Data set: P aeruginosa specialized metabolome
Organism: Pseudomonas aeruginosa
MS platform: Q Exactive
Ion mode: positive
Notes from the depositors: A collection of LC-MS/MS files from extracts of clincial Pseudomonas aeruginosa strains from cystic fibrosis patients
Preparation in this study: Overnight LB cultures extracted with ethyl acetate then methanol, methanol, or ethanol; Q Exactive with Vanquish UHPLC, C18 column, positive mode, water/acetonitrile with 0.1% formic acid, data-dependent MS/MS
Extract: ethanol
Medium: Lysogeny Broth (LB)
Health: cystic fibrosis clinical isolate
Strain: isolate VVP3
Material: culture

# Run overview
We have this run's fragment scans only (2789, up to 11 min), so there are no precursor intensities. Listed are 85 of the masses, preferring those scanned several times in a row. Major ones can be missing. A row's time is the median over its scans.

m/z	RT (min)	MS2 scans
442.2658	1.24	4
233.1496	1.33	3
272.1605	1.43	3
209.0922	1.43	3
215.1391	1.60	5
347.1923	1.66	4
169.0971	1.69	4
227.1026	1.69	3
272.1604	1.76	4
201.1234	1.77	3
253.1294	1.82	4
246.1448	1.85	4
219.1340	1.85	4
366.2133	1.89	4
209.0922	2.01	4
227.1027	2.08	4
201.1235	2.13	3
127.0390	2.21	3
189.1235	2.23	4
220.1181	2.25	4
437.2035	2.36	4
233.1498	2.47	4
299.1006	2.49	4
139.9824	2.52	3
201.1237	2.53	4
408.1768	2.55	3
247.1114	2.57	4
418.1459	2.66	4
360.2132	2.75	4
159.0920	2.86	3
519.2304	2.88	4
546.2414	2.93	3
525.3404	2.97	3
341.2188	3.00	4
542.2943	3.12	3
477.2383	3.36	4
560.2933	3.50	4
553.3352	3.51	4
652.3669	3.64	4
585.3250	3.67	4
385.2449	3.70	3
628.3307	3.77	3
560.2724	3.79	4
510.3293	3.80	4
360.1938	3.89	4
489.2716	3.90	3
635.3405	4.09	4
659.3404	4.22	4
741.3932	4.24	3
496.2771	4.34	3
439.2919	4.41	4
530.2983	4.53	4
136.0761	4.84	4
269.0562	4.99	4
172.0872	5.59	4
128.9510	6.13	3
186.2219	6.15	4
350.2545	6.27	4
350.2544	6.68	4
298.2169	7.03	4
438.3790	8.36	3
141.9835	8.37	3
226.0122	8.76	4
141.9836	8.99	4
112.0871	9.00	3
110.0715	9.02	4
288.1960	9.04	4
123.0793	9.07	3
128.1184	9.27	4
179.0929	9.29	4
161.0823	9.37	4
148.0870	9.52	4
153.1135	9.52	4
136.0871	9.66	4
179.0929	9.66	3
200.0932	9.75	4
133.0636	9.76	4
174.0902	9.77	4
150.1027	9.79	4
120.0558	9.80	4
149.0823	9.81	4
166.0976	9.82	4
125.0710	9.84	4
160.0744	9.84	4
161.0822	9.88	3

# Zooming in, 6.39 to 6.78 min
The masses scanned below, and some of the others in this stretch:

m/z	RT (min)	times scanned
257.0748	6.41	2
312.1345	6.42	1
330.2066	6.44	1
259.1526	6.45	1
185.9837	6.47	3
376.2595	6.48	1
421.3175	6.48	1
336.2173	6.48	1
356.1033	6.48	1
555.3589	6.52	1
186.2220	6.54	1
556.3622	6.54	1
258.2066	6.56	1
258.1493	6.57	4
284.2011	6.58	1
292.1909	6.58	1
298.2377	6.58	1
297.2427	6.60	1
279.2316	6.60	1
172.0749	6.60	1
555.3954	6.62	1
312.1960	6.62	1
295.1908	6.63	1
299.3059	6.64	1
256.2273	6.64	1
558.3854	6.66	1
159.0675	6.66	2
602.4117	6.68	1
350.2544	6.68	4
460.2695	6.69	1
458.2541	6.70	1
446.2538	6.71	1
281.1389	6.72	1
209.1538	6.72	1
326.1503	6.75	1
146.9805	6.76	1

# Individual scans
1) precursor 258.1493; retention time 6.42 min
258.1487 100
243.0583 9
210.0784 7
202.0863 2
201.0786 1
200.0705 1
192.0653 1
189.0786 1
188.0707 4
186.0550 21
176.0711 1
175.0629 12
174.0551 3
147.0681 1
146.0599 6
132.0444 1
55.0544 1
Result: Likely formula C16H19NO2 ([M+H]+, ion C16H20NO2+). Estimated probability 0.93. Class: Quinolines and derivatives.
Fragment ions:
- 146.0599 = C9H8NO+ (C7H12O lost)
- 174.0551 = C10H8NO2+ (C6H12 lost)
- 175.0629 = C10H9NO2+•
- 176.0711 = C10H10NO2+ (C6H10 lost)
- 186.0550 = C11H8NO2+ (C5H12 lost)
- 188.0707 = C11H10NO2+ (C5H10 lost)
- 200.0705 = C12H10NO2+ (C4H10 lost)
- 202.0863 = C12H12NO2+ (C4H8 lost)
- 258.1487 = C16H20NO2+ precursor
Possible structures for C16H19NO2 [M+H]+ (probability):
- CCCCCC=Cc1[nH]c2ccccc2c(=O)c1O (in silico), p=11%
- 3-[(E)-hept-2-enyl]-1-hydroxyquinolin-4-one, CCCCC=CCc1cn(O)c2ccccc2c1=O, p=10%
- not listed, p=79%

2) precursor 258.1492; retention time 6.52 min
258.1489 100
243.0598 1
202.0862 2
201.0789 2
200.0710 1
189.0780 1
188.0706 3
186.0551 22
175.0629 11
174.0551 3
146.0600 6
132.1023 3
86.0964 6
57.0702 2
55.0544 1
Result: Likely formula C16H19NO2 ([M+H]+, ion C16H20NO2+). Estimated probability 0.92. Class: Quinolines and derivatives.
Fragment ions:
- 57.0702 = C4H9+
- 86.0964 = C5H12N+ (C11H8O2 lost)
- 132.1023 = C6H14NO2+ (C10H6 lost)
- 146.0600 = C9H8NO+ (C7H12O lost)
- 174.0551 = C10H8NO2+ (C6H12 lost)
- 175.0629 = C10H9NO2+•
- 186.0551 = C11H8NO2+ (C5H12 lost)
- 188.0706 = C11H10NO2+ (C5H10 lost)
- 202.0862 = C12H12NO2+ (C4H8 lost)
- 258.1489 = C16H20NO2+ precursor

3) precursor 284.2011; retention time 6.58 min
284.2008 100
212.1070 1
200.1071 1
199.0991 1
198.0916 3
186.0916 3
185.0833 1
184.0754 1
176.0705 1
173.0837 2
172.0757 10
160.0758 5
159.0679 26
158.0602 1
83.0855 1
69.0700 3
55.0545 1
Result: Ion formula C19H26NO+; adduct and structure open. Estimated probability 0.99. Class: Quinolines and derivatives.
Fragment ions:
- 55.0545 = C4H7+
- 69.0700 = C5H9+
- 83.0855 = C6H11+
- 158.0602 = C10H8NO+ (C9H18 lost)
- 159.0679 = C10H9NO+•
- 160.0758 = C10H10NO+ (C9H16 lost)
- 172.0757 = C11H10NO+ (C8H16 lost)
- 184.0754 = C12H10NO+ (C7H16 lost)
- 186.0916 = C12H12NO+ (C7H14 lost)
- 198.0916 = C13H12NO+ (C6H14 lost)
- 200.1071 = C13H14NO+ (C6H12 lost)
- 212.1070 = C14H14NO+ (C5H12 lost)
- 284.2008 = C19H26NO+ precursor

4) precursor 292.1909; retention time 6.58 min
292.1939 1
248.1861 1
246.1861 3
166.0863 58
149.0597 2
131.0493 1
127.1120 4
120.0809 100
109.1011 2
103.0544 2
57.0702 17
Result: Putatively Phe-C8:0 (C17H25NO3, [M+H]+): CCCCCCCC(=O)NC(Cc1ccccc1)C(=O)O.
Fragment ions:
- 57.0702 = C4H9+ from *CCCC
- 103.0544 = C8H7+ (C9H19NO3 lost)
- 109.1011 = C8H13+ (C9H13NO3 lost)
- 120.0809 = C8H10N+ phenylalanine immonium
- 127.1120 = C8H15O+ from *C(=O)CCCCCCC
- 131.0493 = C9H7O+ (C8H19NO2 lost)
- 149.0597 = C9H9O2+ from *C(Cc1ccccc1)C(=O)O
- 166.0863 = C9H12NO2+ from *NC(Cc1ccccc1)C(=O)O
- 246.1861 = C16H24NO+ (CH2O2 lost)
- 292.1939 = C17H26NO3+ precursor

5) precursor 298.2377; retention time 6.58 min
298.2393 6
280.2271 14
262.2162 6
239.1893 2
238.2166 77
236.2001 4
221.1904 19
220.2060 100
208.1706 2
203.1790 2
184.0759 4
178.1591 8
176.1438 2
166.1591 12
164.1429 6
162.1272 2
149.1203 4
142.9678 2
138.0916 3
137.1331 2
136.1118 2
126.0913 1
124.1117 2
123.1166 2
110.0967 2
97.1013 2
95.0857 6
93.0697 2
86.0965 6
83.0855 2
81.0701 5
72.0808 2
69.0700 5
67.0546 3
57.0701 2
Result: Ion formula C17H32NO3+; adduct and structure open. Estimated probability 1.00.
Fragment ions:
- 69.0700 = C5H9+
- 81.0701 = C6H9+
- 86.0965 = C5H12N+
- 95.0857 = C7H11+
- 164.1429 = C11H18N+ (C6H14O3 lost)
- 166.1591 = C11H20N+ (C6H12O3 lost)
- 178.1591 = C12H20N+ (C5H12O3 lost)
- 220.2060 = C15H26N+ (C2H6O3 lost)
- 221.1904 = C15H25O+ (C2H7NO2 lost)
- 238.2166 = C15H28NO+ (C2H4O2 lost)
- 262.2162 = C17H28NO+ (2 H2O lost)
- 280.2271 = C17H30NO2+ (H2O lost)
- 298.2393 = C17H32NO3+ precursor

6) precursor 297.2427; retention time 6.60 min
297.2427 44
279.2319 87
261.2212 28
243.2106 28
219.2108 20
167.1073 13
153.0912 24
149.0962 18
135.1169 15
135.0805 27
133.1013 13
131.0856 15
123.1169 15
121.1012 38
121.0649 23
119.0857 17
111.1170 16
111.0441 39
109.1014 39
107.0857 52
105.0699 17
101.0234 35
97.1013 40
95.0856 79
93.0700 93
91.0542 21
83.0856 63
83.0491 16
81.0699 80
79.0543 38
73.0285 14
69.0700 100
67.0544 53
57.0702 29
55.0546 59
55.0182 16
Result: Ion formula C18H33O3+; adduct and structure open. Estimated probability 1.00.
Fragment ions:
- 55.0182 = C3H3O+
- 55.0546 = C4H7+
- 57.0702 = C4H9+
- 67.0544 = C5H7+
- 69.0700 = C5H9+
- 73.0285 = C3H5O2+
- 79.0543 = C6H7+
- 81.0699 = C6H9+
- 83.0491 = C5H7O+
- 83.0856 = C6H11+
- 91.0542 = C7H7+
- 93.0700 = C7H9+
- 95.0856 = C7H11+
- 97.1013 = C7H13+
- 101.0234 = C4H5O3+ (C14H28 lost)
- 105.0699 = C8H9+
- 107.0857 = C8H11+ (C10H22O3 lost)
- 109.1014 = C8H13+ (C10H20O3 lost)
- 111.0441 = C6H7O2+ (C12H26O lost)
- 111.1170 = C8H15+ (C10H18O3 lost)
- 119.0857 = C9H11+
- 121.0649 = C8H9O+
- 121.1012 = C9H13+ (C9H20O3 lost)
- 123.1169 = C9H15+ (C9H18O3 lost)
- 131.0856 = C10H11+
- 133.1013 = C10H13+
- 135.0805 = C9H11O+
- 135.1169 = C10H15+ (C8H18O3 lost)
- 149.0962 = C10H13O+
- 153.0912 = C9H13O2+ (C9H20O lost)
- 167.1073 = C10H15O2+ (C8H18O lost)
- 219.2108 = C16H27+ (C2H6O3 lost)
- 243.2106 = C18H27+ (3 H2O lost)
- 261.2212 = C18H29O+ (2 H2O lost)
- 279.2319 = C18H31O2+ (H2O lost)
- 297.2427 = C18H33O3+ precursor

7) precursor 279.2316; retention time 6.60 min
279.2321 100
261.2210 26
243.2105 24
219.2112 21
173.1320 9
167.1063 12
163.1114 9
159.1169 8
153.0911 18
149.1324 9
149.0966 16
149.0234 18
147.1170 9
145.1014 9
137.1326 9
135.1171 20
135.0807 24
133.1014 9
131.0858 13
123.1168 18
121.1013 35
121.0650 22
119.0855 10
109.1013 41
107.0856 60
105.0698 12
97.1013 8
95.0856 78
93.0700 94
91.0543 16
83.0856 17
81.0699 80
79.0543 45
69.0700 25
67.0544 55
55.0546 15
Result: Ion formula C18H31O2+; adduct and structure open. Estimated probability 1.00. Class: Fatty Acyls.
Fragment ions:
- 55.0546 = C4H7+
- 67.0544 = C5H7+
- 69.0700 = C5H9+
- 79.0543 = C6H7+
- 81.0699 = C6H9+ (C12H22O2 lost)
- 83.0856 = C6H11+ (C12H20O2 lost)
- 91.0543 = C7H7+ (C11H24O2 lost)
- 93.0700 = C7H9+ (C11H22O2 lost)
- 95.0856 = C7H11+ (C11H20O2 lost)
- 97.1013 = C7H13+ (C11H18O2 lost)
- 105.0698 = C8H9+ (C10H22O2 lost)
- 107.0856 = C8H11+ (C10H20O2 lost)
- 109.1013 = C8H13+ (C10H18O2 lost)
- 119.0855 = C9H11+ (C9H20O2 lost)
- 121.0650 = C8H9O+ (C10H22O lost)
- 121.1013 = C9H13+ (C9H18O2 lost)
- 123.1168 = C9H15+ (C9H16O2 lost)
- 131.0858 = C10H11+
- 133.1014 = C10H13+ (C8H18O2 lost)
- 135.0807 = C9H11O+ (C9H20O lost)
- 135.1171 = C10H15+ (C8H16O2 lost)
- 137.1326 = C10H17+ (C8H14O2 lost)
- 145.1014 = C11H13+
- 147.1170 = C11H15+ (C7H16O2 lost)
- 149.0966 = C10H13O+ (C8H18O lost)
- 149.1324 = C11H17+ (C7H14O2 lost)
- 153.0911 = C9H13O2+ (C9H18 lost)
- 163.1114 = C11H15O+ (C7H16O lost)
- 167.1063 = C10H15O2+ (C8H16 lost)
- 219.2112 = C16H27+ (C2H4O2 lost)
- 243.2105 = C18H27+ (2 H2O lost)
- 261.2210 = C18H29O+ (H2O lost)
- 279.2321 = C18H31O2+ precursor

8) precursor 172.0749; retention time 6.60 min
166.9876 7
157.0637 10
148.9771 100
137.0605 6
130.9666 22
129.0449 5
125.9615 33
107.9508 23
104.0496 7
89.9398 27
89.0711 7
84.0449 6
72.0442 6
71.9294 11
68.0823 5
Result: By mass alone: 129.0449 C8H5N2+, 104.0496 C7H6N+, 84.0449 C4H6NO+, 72.0442 C3H6NO+.

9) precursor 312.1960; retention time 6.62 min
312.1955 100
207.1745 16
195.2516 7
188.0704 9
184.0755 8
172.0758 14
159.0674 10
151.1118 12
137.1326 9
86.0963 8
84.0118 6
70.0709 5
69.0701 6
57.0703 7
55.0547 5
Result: C20H26NO2+ fits the precursor's mass; [M+H]+ of C20H25NO2. Structure not assigned.
Fragment ions:
- 55.0547 = C4H7+
- 57.0703 = C4H9+
- 69.0701 = C5H9+
- 86.0963 = C5H12N+
- 137.1326 = C10H17+ (C10H9NO2 lost)
- 151.1118 = C10H15O+ (C10H11NO lost)
- 159.0674 = C10H9NO+•
- 172.0758 = C11H10NO+ (C9H16O lost)
- 184.0755 = C12H10NO+ (C8H16O lost)
- 188.0704 = C11H10NO2+ (C9H16 lost)
- 207.1745 = C14H23O+ (C6H3NO lost)
- 312.1955 = C20H26NO2+ precursor

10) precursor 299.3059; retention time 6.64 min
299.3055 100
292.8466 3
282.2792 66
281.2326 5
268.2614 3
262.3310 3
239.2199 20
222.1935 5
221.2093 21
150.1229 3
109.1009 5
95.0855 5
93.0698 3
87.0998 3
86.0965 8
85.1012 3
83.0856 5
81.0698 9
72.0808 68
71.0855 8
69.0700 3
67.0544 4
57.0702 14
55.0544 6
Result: Likely formula C18H38N2O ([M+H]+, ion C18H39N2O+). Estimated probability 0.84.
Fragment ions:
- 55.0544 = C4H7+
- 57.0702 = C4H9+
- 67.0544 = C5H7+
- 69.0700 = C5H9+
- 71.0855 = C5H11+
- 72.0808 = C4H10N+
- 81.0698 = C6H9+
- 83.0856 = C6H11+
- 85.1012 = C6H13+
- 86.0965 = C5H12N+
- 93.0698 = C7H9+
- 95.0855 = C7H11+
- 109.1009 = C8H13+
- 282.2792 = C18H36NO+ (NH3 lost)
- 299.3055 = C18H39N2O+ precursor

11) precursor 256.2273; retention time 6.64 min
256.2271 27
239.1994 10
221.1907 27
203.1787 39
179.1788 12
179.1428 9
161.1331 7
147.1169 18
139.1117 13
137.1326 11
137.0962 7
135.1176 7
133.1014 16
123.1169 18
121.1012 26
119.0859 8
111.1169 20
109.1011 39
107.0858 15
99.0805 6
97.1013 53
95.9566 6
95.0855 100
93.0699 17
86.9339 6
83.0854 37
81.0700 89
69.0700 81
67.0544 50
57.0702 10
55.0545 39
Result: Ion formula C15H30NO2+; adduct and structure open. Estimated probability 1.00.
Fragment ions:
- 55.0545 = C4H7+
- 57.0702 = C4H9+ (C11H21NO2 lost)
- 67.0544 = C5H7+ (C10H23NO2 lost)
- 69.0700 = C5H9+ (C10H21NO2 lost)
- 81.0700 = C6H9+ (C9H21NO2 lost)
- 83.0854 = C6H11+ (C9H19NO2 lost)
- 93.0699 = C7H9+
- 95.0855 = C7H11+ (C8H19NO2 lost)
- 97.1013 = C7H13+ (C8H17NO2 lost)
- 99.0805 = C6H11O+ (C9H19NO lost)
- 107.0858 = C8H11+
- 109.1011 = C8H13+ (C7H17NO2 lost)
- 111.1169 = C8H15+ (C7H15NO2 lost)
- 119.0859 = C9H11+
- 121.1012 = C9H13+
- 123.1169 = C9H15+ (C6H15NO2 lost)
- 133.1014 = C10H13+
- 135.1176 = C10H15+
- 137.0962 = C9H13O+
- 137.1326 = C10H17+ (C5H13NO2 lost)
- 139.1117 = C9H15O+ (C6H15NO lost)
- 161.1331 = C12H17+
- 179.1428 = C12H19O+
- 179.1788 = C13H23+ (C2H7NO2 lost)
- 203.1787 = C15H23+ (2 H2O + NH3 lost)
- 221.1907 = C15H25O+ (H2O + NH3 lost)
- 256.2271 = C15H30NO2+ precursor

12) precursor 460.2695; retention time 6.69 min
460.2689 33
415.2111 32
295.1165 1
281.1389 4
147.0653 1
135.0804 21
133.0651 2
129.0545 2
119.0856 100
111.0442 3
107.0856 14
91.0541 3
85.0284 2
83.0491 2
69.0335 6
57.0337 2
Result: Level 4: C26H38NO6+.
Fragment ions:
- 69.0335 = C4H5O+
- 107.0856 = C8H11+
- 119.0856 = C9H11+
- 135.0804 = C9H11O+
- 415.2111 = C24H31O6+ (C2H7N lost)
- 460.2689 = C26H38NO6+ precursor

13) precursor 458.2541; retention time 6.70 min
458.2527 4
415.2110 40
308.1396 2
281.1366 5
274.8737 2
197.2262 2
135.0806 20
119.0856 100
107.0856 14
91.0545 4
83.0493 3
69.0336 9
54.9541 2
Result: Level 4: C26H36NO6+.
Fragment ions:
- 69.0336 = C4H5O+
- 91.0545 = C7H7+
- 107.0856 = C8H11+
- 119.0856 = C9H11+
- 135.0806 = C9H11O+
- 415.2110 = C24H31O6+ (C2H5N lost)
- 458.2527 = C26H36NO6+ precursor

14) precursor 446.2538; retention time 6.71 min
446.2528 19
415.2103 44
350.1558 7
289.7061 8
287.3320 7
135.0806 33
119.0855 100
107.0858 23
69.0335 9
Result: Likely formula C25H32O6 ([M+NH4]+, ion C25H36NO6+). Estimated probability 0.87.
Fragment ions:
- 69.0335 = C4H5O+
- 107.0858 = C8H11+
- 119.0855 = C9H11+
- 135.0806 = C9H11O+
- 415.2103 = C24H31O6+ (CH5N lost)
- 446.2528 = C25H36NO6+ precursor
Possible structures for C25H32O6 [M+NH4]+ (probability):
- Cc1ccc(C2OC(C(O)CO)C3OC(c4ccc(C)c(C)c4)OC(C)C3O2)cc1C, p=13%
- Cc1ccc(C2OC3COC(c4ccc(C(C)C)cc4)OC3C(C(O)CO)O2)cc1C, p=9%
- Cc1ccc(C2OCC3OC(c4ccc(C(C)C)cc4)OC(C(O)CO)C3O2)cc1C, p=5%
- not listed, p=73%

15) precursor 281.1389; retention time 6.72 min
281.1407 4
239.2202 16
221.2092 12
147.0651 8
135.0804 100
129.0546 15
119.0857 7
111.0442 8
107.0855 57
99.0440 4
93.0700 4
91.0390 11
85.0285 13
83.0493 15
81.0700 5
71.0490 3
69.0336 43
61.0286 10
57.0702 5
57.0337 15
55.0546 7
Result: Ion formula C15H21O5+; adduct and structure open. Estimated probability 1.00.
Fragment ions:
- 55.0546 = C4H7+
- 57.0337 = C3H5O+
- 57.0702 = C4H9+
- 61.0286 = C2H5O2+
- 69.0336 = C4H5O+
- 81.0700 = C6H9+
- 83.0493 = C5H7O+ (C10H14O4 lost)
- 85.0285 = C4H5O2+ (C11H16O3 lost)
- 91.0390 = C3H7O3+ (C12H14O2 lost)
- 107.0855 = C8H11+ (C7H10O5 lost)
- 111.0442 = C6H7O2+ (C9H14O3 lost)
- 119.0857 = C9H11+ (C6H10O5 lost)
- 129.0546 = C6H9O3+ (C9H12O2 lost)
- 135.0804 = C9H11O+ (C6H10O4 lost)
- 147.0651 = C6H11O4+ (C9H10O lost)
- 281.1407 = C15H21O5+ precursor
Possible structures for C15H22O6 [M+H-H2O]+ (probability):
- Cc1ccc(C2OC(CO)C(O)C(C(O)CO)O2)cc1C, p=27%
- Cc1ccc(C2OCC(O)C(C(O)C(O)CO)O2)cc1C, p=9%
- Cc1ccc(C2OCC(O)C(C(O)C(O)CO)O2)c(C)c1, p=7%
- not listed, p=57%

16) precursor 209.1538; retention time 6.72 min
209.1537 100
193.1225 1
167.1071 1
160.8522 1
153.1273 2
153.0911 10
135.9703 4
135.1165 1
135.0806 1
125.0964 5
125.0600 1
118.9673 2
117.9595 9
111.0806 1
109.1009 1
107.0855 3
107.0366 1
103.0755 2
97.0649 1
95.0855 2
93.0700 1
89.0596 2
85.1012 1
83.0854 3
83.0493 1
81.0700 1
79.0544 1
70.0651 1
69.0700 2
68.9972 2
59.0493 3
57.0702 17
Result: Ion formula C13H21O2+; adduct and structure open. Estimated probability 0.96.
Fragment ions:
- 57.0702 = C4H9+ (C9H12O2 lost)
- 59.0493 = C3H7O+ (C10H14O lost)
- 68.9972 = C3HO2+ (C10H20 lost)
- 69.0700 = C5H9+ (C8H12O2 lost)
- 79.0544 = C6H7+ (C7H14O2 lost)
- 81.0700 = C6H9+ (C7H12O2 lost)
- 83.0493 = C5H7O+ (C8H14O lost)
- 83.0854 = C6H11+ (C7H10O2 lost)
- 85.1012 = C6H13+ (C7H8O2 lost)
- 93.0700 = C7H9+ (C6H12O2 lost)
- 95.0855 = C7H11+ (C6H10O2 lost)
- 97.0649 = C6H9O+ (C7H12O lost)
- 103.0755 = C5H11O2+ (C8H10 lost)
- 107.0855 = C8H11+ (C5H10O2 lost)
- 109.1009 = C8H13+ (C5H8O2 lost)
- 111.0806 = C7H11O+ (C6H10O lost)
- 125.0600 = C7H9O2+ (C6H12 lost)
- 125.0964 = C8H13O+ (C5H8O lost)
- 135.0806 = C9H11O+ (C4H10O lost)
- 135.1165 = C10H15+ (C3H6O2 lost)
- 153.0911 = C9H13O2+ (C4H8 lost)
- 153.1273 = C10H17O+ (C3H4O lost)
- 167.1071 = C10H15O2+ (C3H6 lost)
- 193.1225 = C12H17O2+ (CH4 lost)
- 209.1537 = C13H21O2+ precursor

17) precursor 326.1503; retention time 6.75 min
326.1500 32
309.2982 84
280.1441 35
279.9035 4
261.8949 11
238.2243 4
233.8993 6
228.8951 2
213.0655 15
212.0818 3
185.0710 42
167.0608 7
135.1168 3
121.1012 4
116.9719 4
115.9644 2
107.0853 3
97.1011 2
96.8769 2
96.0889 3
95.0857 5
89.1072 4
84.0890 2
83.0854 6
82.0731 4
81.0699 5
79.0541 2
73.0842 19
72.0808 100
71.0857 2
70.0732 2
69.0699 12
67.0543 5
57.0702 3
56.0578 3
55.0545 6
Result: Likely formula C18H19N3O3 ([M+H]+, ion C18H20N3O3+). Estimated probability 0.98.
Fragment ions:
- 55.0545 = C4H7+
- 67.0543 = C5H7+
- 69.0699 = C5H9+
- 72.0808 = C4H10N+
- 81.0699 = C6H9+
- 83.0854 = C6H11+
- 89.1072 = C4H13N2+
- 95.0857 = C7H11+
- 167.0608 = C11H7N2+ (C7H13NO3 lost)
- 185.0710 = C11H9N2O+ (C7H11NO2 lost)
- 213.0655 = C12H9N2O2+ (C6H11NO lost)
- 280.1441 = C17H18N3O+ (CH2O2 lost)
- 326.1500 = C18H20N3O3+ precursor
Possible structures for C18H19N3O3 [M+H]+ (probability):
- CCC(C)C(NC(=O)c1cc2c(cn1)[nH]c1ccccc12)C(=O)O, p=28%
- CC(C)CC(NC(=O)c1cc2c(cn1)[nH]c1ccccc12)C(=O)O, p=4%
- CCC(C)C(NC(=O)c1nccc2c1[nH]c1ccccc12)C(=O)O (in silico), p=3%
- not listed, p=65%

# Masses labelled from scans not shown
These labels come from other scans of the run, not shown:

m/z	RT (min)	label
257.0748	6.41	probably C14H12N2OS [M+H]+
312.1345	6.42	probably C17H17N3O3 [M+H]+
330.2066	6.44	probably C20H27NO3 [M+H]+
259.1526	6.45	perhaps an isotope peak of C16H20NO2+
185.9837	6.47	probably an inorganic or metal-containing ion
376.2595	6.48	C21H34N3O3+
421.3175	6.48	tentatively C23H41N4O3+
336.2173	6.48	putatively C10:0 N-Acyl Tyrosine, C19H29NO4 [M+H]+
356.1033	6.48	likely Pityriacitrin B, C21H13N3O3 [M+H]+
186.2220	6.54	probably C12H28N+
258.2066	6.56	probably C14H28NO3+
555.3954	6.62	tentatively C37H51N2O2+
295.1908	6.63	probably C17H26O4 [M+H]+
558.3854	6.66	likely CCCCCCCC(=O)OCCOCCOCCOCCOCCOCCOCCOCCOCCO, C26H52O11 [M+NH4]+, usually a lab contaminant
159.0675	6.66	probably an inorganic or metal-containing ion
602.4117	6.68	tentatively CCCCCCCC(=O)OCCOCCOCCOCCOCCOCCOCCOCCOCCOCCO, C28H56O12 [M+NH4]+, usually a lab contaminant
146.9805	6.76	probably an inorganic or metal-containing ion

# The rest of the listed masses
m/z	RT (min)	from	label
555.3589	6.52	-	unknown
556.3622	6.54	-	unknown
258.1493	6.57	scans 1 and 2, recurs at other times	probably C16H19NO2 [M+H]+ (perhaps background, or a peak's tail)
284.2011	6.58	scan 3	C19H26NO+
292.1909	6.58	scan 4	putatively Phe-C8:0, C17H25NO3 [M+H]+
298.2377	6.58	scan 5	C17H32NO3+
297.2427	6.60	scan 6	C18H33O3+
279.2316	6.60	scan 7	C18H31O2+
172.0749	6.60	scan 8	unknown
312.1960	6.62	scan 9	probably C20H25NO2 [M+H]+
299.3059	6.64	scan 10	probably C18H38N2O [M+H]+
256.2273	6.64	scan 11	C15H30NO2+
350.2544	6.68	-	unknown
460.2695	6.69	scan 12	C26H38NO6+
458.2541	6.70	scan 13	C26H36NO6+
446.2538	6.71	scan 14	probably C25H32O6 [M+NH4]+
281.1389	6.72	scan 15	C15H21O5+
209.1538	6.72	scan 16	C13H21O2+
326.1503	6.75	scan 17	probably C18H19N3O3 [M+H]+